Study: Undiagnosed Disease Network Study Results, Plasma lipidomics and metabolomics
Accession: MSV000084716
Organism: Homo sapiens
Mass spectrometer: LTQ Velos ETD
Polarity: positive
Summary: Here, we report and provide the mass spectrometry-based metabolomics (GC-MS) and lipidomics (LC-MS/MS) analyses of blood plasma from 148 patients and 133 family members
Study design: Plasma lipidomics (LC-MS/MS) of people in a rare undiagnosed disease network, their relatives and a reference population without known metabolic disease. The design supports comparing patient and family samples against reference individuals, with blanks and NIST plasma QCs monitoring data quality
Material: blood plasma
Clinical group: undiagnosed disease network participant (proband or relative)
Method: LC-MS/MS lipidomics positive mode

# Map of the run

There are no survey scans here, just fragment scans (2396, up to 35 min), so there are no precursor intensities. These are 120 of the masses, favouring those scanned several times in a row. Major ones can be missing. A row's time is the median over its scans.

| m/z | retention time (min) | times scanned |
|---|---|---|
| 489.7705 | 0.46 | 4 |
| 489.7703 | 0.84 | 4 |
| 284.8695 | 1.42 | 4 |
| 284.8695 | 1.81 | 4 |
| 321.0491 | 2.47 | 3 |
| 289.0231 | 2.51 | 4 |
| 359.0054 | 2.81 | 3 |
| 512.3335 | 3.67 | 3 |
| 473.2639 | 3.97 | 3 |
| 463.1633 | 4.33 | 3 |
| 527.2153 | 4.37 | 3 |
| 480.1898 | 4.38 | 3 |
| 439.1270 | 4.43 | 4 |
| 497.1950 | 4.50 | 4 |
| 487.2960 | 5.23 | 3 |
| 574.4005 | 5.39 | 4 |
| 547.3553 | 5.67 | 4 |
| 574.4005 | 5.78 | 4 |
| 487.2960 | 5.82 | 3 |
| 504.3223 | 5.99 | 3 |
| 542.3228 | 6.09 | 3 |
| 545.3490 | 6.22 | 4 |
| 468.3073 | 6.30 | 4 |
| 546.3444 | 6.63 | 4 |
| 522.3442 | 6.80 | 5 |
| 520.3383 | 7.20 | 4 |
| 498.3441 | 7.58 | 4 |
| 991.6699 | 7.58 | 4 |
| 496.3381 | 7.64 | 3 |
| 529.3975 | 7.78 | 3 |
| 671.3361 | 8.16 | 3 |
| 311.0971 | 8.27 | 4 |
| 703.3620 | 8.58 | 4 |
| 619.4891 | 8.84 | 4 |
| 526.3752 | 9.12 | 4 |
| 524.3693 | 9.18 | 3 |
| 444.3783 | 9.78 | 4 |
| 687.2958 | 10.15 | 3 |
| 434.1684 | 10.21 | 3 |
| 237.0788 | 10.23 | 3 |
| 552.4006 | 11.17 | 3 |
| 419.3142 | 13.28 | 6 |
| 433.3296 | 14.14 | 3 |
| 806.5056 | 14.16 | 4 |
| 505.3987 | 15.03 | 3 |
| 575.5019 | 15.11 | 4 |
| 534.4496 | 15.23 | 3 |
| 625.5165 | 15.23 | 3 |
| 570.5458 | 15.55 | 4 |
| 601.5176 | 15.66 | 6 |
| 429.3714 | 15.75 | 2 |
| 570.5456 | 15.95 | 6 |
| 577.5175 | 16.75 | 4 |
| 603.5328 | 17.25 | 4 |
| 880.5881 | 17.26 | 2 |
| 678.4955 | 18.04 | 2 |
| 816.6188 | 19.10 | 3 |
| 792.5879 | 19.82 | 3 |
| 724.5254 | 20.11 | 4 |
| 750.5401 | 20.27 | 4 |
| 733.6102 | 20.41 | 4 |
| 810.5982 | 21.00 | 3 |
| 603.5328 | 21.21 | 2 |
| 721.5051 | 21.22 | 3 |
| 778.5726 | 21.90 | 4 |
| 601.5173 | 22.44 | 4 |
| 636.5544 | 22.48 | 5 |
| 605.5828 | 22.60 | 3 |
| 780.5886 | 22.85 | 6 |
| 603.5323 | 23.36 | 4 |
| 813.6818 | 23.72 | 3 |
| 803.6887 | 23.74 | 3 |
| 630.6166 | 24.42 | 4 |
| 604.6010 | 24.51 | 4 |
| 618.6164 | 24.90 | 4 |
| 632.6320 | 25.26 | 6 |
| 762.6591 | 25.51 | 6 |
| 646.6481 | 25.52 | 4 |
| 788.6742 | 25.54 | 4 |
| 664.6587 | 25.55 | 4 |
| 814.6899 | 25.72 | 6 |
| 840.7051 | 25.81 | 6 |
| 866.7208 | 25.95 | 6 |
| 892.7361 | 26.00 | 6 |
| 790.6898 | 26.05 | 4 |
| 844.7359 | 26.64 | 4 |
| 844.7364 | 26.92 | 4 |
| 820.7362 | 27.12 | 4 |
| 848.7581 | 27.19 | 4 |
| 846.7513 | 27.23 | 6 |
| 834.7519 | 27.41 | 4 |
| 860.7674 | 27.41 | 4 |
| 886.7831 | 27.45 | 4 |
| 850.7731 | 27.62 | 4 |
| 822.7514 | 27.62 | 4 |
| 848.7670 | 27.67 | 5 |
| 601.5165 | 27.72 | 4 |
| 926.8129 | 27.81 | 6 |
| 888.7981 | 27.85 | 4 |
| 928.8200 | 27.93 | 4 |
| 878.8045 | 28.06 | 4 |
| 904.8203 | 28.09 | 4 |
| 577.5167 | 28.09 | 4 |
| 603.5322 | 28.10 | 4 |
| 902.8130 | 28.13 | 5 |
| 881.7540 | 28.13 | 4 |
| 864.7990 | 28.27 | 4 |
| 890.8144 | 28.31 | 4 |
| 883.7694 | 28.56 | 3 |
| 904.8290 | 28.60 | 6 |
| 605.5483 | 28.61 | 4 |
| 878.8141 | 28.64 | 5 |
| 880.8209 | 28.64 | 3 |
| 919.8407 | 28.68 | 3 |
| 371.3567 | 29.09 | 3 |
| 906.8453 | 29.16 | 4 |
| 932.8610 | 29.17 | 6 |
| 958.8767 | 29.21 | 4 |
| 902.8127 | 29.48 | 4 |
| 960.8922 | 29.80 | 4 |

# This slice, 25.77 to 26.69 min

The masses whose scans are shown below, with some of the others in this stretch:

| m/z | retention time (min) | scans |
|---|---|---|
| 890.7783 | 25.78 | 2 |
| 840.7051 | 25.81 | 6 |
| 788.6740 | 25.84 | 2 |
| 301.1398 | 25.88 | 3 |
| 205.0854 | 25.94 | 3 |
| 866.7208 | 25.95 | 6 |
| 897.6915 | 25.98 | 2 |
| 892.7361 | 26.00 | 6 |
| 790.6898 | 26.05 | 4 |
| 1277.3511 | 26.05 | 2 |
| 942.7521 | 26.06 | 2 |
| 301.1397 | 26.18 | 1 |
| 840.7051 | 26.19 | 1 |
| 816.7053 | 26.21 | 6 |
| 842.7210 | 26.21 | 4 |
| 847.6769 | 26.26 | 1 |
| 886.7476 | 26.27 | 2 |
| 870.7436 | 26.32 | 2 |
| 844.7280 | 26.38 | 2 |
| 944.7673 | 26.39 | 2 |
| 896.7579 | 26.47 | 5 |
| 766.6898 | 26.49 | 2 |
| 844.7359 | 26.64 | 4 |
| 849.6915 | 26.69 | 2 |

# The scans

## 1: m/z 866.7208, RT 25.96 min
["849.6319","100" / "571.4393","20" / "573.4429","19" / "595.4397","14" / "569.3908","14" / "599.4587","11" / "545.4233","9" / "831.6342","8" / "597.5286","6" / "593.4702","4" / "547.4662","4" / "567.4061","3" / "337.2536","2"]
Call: The ion is C55H96NO6+. This scan alone may not settle the call. Some main peaks are unassigned, so the spectrum may be mixed.

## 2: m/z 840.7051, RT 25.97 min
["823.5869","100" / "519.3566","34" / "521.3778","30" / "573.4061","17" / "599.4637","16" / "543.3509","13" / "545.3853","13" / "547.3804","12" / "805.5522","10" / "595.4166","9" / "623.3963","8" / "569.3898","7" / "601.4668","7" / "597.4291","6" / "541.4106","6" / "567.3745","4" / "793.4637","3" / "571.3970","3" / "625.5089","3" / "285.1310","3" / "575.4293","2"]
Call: Tentative composition C53H94NO6+. Some main peaks are unassigned, so the spectrum may be mixed.

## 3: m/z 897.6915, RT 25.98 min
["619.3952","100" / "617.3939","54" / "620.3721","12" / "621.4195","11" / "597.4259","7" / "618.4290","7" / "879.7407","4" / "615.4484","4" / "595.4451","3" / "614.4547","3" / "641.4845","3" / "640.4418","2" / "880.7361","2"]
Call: Likely formula C57H94O6 ([M+Na]+, ion C57H94NaO6+). Estimated probability 0.89. Class: Glycerolipids. This scan alone may not settle the call.
Peak formulas, by exact mass: 597.4259 C39H58NaO3+ | 619.3952 C37H56NaO6+

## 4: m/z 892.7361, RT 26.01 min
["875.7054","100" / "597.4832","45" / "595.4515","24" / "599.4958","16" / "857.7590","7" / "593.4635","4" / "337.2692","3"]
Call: Comes out with scan 3, and the two masses fit one molecule, C57H94O6, as [M+Na]+ there and [M+NH4]+ here. So this ion is probably C57H98NO6+.

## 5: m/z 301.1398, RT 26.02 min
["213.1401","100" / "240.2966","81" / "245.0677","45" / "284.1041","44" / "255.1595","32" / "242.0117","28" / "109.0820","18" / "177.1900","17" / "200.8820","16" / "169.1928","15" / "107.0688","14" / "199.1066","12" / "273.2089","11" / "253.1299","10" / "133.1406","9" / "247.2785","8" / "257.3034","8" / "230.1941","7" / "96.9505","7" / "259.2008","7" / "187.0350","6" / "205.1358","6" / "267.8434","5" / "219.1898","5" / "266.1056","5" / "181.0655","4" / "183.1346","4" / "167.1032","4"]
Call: Tentative composition C16H22NaO4+. This scan alone may not settle the call.

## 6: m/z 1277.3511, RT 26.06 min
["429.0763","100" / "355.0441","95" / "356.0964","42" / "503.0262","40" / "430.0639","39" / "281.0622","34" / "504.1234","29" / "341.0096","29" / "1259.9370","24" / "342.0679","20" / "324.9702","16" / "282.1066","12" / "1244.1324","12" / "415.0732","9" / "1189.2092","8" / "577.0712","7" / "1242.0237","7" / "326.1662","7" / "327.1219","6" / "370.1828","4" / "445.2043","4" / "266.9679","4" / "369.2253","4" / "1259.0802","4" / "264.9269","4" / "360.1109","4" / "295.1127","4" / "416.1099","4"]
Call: Likely siloxane background ion. This scan alone may not settle the call. Estimated probability 0.93.

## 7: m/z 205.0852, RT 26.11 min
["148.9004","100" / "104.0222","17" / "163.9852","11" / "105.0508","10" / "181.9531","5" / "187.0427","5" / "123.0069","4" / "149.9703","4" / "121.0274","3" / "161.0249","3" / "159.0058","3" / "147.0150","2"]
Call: Tentative composition C12H13O3+. This scan alone may not settle the call. Some main peaks are unassigned, so the spectrum may be mixed.

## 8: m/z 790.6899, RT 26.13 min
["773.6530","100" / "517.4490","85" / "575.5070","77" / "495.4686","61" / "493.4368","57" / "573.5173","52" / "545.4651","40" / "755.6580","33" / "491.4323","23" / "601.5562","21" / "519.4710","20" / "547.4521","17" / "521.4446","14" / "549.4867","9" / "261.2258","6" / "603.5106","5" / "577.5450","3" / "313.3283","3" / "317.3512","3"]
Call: Tentative composition C49H92NO6+.

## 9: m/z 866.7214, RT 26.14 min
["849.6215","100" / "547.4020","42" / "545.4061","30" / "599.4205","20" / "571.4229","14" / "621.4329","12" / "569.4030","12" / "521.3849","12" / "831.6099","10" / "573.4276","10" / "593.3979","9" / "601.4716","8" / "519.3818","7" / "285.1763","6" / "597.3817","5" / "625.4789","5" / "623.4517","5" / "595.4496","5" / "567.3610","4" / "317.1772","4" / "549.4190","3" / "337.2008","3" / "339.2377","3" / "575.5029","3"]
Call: Tentative composition C55H96NO6+.

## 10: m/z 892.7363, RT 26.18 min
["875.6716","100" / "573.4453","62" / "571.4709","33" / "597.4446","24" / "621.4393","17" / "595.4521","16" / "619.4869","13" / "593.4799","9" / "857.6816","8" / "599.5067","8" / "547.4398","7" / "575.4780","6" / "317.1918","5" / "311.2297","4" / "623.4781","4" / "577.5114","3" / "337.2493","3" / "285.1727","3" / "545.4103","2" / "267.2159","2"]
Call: Elutes with scan 3, and together they fit one molecule, C57H94O6, as [M+Na]+ there and [M+NH4]+ here. So this ion is probably C57H98NO6+.

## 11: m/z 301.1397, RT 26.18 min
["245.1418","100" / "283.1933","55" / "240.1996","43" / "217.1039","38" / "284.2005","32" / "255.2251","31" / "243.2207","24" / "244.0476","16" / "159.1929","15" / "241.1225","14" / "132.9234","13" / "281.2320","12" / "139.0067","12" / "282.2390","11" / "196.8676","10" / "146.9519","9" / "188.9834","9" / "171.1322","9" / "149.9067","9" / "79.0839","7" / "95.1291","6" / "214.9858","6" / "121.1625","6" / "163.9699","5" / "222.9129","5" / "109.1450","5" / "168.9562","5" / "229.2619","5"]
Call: Tentative composition C16H22NaO4+. This scan alone may not settle the call.

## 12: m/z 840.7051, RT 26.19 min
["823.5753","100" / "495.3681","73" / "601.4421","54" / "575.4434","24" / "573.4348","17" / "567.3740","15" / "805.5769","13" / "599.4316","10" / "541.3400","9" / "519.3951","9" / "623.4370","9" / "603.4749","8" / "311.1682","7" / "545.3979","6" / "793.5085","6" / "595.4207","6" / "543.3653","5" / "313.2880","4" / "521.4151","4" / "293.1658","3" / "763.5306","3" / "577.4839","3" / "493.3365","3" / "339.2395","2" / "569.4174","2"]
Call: Tentative composition C53H94NO6+. Some main peaks are unassigned, so the spectrum may be mixed.

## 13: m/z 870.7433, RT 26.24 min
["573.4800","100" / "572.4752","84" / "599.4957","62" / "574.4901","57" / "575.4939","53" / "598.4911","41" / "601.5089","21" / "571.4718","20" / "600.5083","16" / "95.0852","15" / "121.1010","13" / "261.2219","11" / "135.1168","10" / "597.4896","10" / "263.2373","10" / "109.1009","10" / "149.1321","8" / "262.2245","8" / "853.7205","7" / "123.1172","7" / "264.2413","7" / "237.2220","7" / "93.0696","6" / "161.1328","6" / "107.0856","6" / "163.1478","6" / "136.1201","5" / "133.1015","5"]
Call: Tentative composition C55H98NO6+. The selected precursor is its M+2 isotope peak.

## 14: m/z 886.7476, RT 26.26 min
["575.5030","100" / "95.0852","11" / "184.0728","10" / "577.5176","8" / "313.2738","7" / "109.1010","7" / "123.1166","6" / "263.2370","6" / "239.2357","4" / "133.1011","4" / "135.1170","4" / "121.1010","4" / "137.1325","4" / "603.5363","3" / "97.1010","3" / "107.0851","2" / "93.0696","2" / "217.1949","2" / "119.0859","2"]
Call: Likely formula C55H96O7 ([M+NH4]+, ion C55H100NO7+). Estimated probability 0.89. Class: Glycerolipids.
Peak formulas, by exact mass: 95.0852 C7H11+ | 109.1010 C8H13+ | 123.1166 C9H15+ | 239.2357 C16H31O+ | 263.2370 C18H31O+ | 313.2738 C19H37O3+ | 575.5030 C37H67O4+ | 577.5176 C37H69O4+

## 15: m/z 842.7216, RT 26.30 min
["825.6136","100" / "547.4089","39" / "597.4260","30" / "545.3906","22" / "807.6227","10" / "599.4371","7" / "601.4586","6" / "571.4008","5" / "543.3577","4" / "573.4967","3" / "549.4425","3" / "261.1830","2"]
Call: The ion is C53H96NO6+. This scan alone may not settle the call. Some main peaks are unassigned, so the spectrum may be mixed.

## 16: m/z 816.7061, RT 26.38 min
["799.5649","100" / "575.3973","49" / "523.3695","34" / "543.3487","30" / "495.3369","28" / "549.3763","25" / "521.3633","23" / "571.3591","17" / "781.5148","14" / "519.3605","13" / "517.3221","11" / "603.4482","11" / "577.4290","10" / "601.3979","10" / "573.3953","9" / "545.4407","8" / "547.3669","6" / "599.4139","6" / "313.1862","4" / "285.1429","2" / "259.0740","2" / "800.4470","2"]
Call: Tentative composition C51H94NO6+. This scan alone may not settle the call. Some main peaks are unassigned, so the spectrum may be mixed.

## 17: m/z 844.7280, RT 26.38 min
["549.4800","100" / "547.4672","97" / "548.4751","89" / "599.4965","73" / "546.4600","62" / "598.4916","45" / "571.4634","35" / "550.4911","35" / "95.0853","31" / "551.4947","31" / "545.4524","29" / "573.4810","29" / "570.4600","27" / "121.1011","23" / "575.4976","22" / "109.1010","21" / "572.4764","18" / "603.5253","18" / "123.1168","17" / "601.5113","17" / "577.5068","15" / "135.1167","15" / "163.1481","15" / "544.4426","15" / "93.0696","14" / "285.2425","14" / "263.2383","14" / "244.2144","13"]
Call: Tentative composition C53H96NO6+. The selected precursor is its M+2 isotope peak.

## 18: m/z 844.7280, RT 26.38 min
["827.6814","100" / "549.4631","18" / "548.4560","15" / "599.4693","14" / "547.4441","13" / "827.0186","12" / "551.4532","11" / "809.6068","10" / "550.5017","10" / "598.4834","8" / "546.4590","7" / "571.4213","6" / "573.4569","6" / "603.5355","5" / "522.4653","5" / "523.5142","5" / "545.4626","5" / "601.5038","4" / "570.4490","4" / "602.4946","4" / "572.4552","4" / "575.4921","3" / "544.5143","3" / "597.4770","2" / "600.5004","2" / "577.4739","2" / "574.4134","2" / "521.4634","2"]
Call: The ion is C53H96NO6+. The selected precursor is its M+2 isotope peak.

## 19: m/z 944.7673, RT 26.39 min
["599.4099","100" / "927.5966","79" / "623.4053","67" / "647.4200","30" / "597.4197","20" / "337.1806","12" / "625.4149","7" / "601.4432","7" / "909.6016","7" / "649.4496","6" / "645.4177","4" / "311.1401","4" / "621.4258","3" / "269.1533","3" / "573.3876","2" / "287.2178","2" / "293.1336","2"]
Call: Tentative composition C61H102NO6+. Some main peaks are unassigned, so the spectrum may be mixed.

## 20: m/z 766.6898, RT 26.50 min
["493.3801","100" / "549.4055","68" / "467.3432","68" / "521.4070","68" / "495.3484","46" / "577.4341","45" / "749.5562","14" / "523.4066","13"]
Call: Tentative composition C47H92NO6+. Some main peaks are unassigned, so the spectrum may be mixed.

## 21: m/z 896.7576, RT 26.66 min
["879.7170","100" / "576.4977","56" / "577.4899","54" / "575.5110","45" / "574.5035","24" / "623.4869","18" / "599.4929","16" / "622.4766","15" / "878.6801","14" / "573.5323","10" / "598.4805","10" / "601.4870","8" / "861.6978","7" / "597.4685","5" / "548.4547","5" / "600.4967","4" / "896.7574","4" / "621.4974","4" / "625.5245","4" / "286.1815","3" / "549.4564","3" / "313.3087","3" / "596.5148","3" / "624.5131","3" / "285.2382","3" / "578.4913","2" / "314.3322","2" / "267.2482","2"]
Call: The ion is C57H100NO6+. The selected precursor is its M+2 isotope peak.

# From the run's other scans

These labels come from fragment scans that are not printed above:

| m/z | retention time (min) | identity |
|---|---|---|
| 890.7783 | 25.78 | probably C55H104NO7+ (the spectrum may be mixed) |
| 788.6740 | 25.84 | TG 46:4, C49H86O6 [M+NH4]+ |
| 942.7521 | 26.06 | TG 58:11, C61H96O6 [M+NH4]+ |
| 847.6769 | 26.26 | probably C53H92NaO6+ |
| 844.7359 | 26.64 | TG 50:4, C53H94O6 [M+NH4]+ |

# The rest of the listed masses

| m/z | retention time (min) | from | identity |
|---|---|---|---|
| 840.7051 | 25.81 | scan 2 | tentatively C53H94NO6+ (the spectrum may be mixed) |
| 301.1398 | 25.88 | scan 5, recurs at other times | tentatively C16H22NaO4+ (perhaps background, or a peak's tail) |
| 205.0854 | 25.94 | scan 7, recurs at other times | tentatively C12H13O3+ (the spectrum may be mixed) (perhaps background, or a peak's tail) |
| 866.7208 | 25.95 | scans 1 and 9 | probably C55H96NO6+ (the spectrum may be mixed) |
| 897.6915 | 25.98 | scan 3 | probably C57H94O6 [M+Na]+ |
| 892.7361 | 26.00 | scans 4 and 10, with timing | probably [M+NH4]+ of the molecule that gives 897.6915 (C57H94O6) |
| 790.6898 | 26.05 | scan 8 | tentatively C49H92NO6+ |
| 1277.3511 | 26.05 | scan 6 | probably a siloxane background ion |
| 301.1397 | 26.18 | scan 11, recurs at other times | tentatively C16H22NaO4+ (perhaps background, or a peak's tail) |
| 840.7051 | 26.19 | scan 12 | tentatively C53H94NO6+ (the spectrum may be mixed) |
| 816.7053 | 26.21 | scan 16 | tentatively C51H94NO6+ (the spectrum may be mixed) |
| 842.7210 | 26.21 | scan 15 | probably C53H96NO6+ (the spectrum may be mixed) |
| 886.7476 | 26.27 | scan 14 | probably C55H96O7 [M+NH4]+ |
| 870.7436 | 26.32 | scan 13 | perhaps an isotope peak of C55H98NO6+ |
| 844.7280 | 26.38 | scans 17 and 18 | perhaps an isotope peak of C53H96NO6+ |
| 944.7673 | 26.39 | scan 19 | tentatively C61H102NO6+ (the spectrum may be mixed) |
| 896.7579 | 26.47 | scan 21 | perhaps an isotope peak of C57H100NO6+ |
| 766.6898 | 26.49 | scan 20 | tentatively C47H92NO6+ (the spectrum may be mixed) |
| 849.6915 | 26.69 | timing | probably [M+Na]+ of the molecule that gives 844.7359 (TG 50:4) |

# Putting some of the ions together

- At 25.98 min, 2 masses probably come from one molecule, C57H94O6: 897.6915 [M+Na]+ and 892.7361 [M+NH4]+.
- At 26.64 min, 2 masses probably come from one molecule, TG 50:4 (C53H94O6): 844.7359 [M+NH4]+ and 849.6915 [M+Na]+.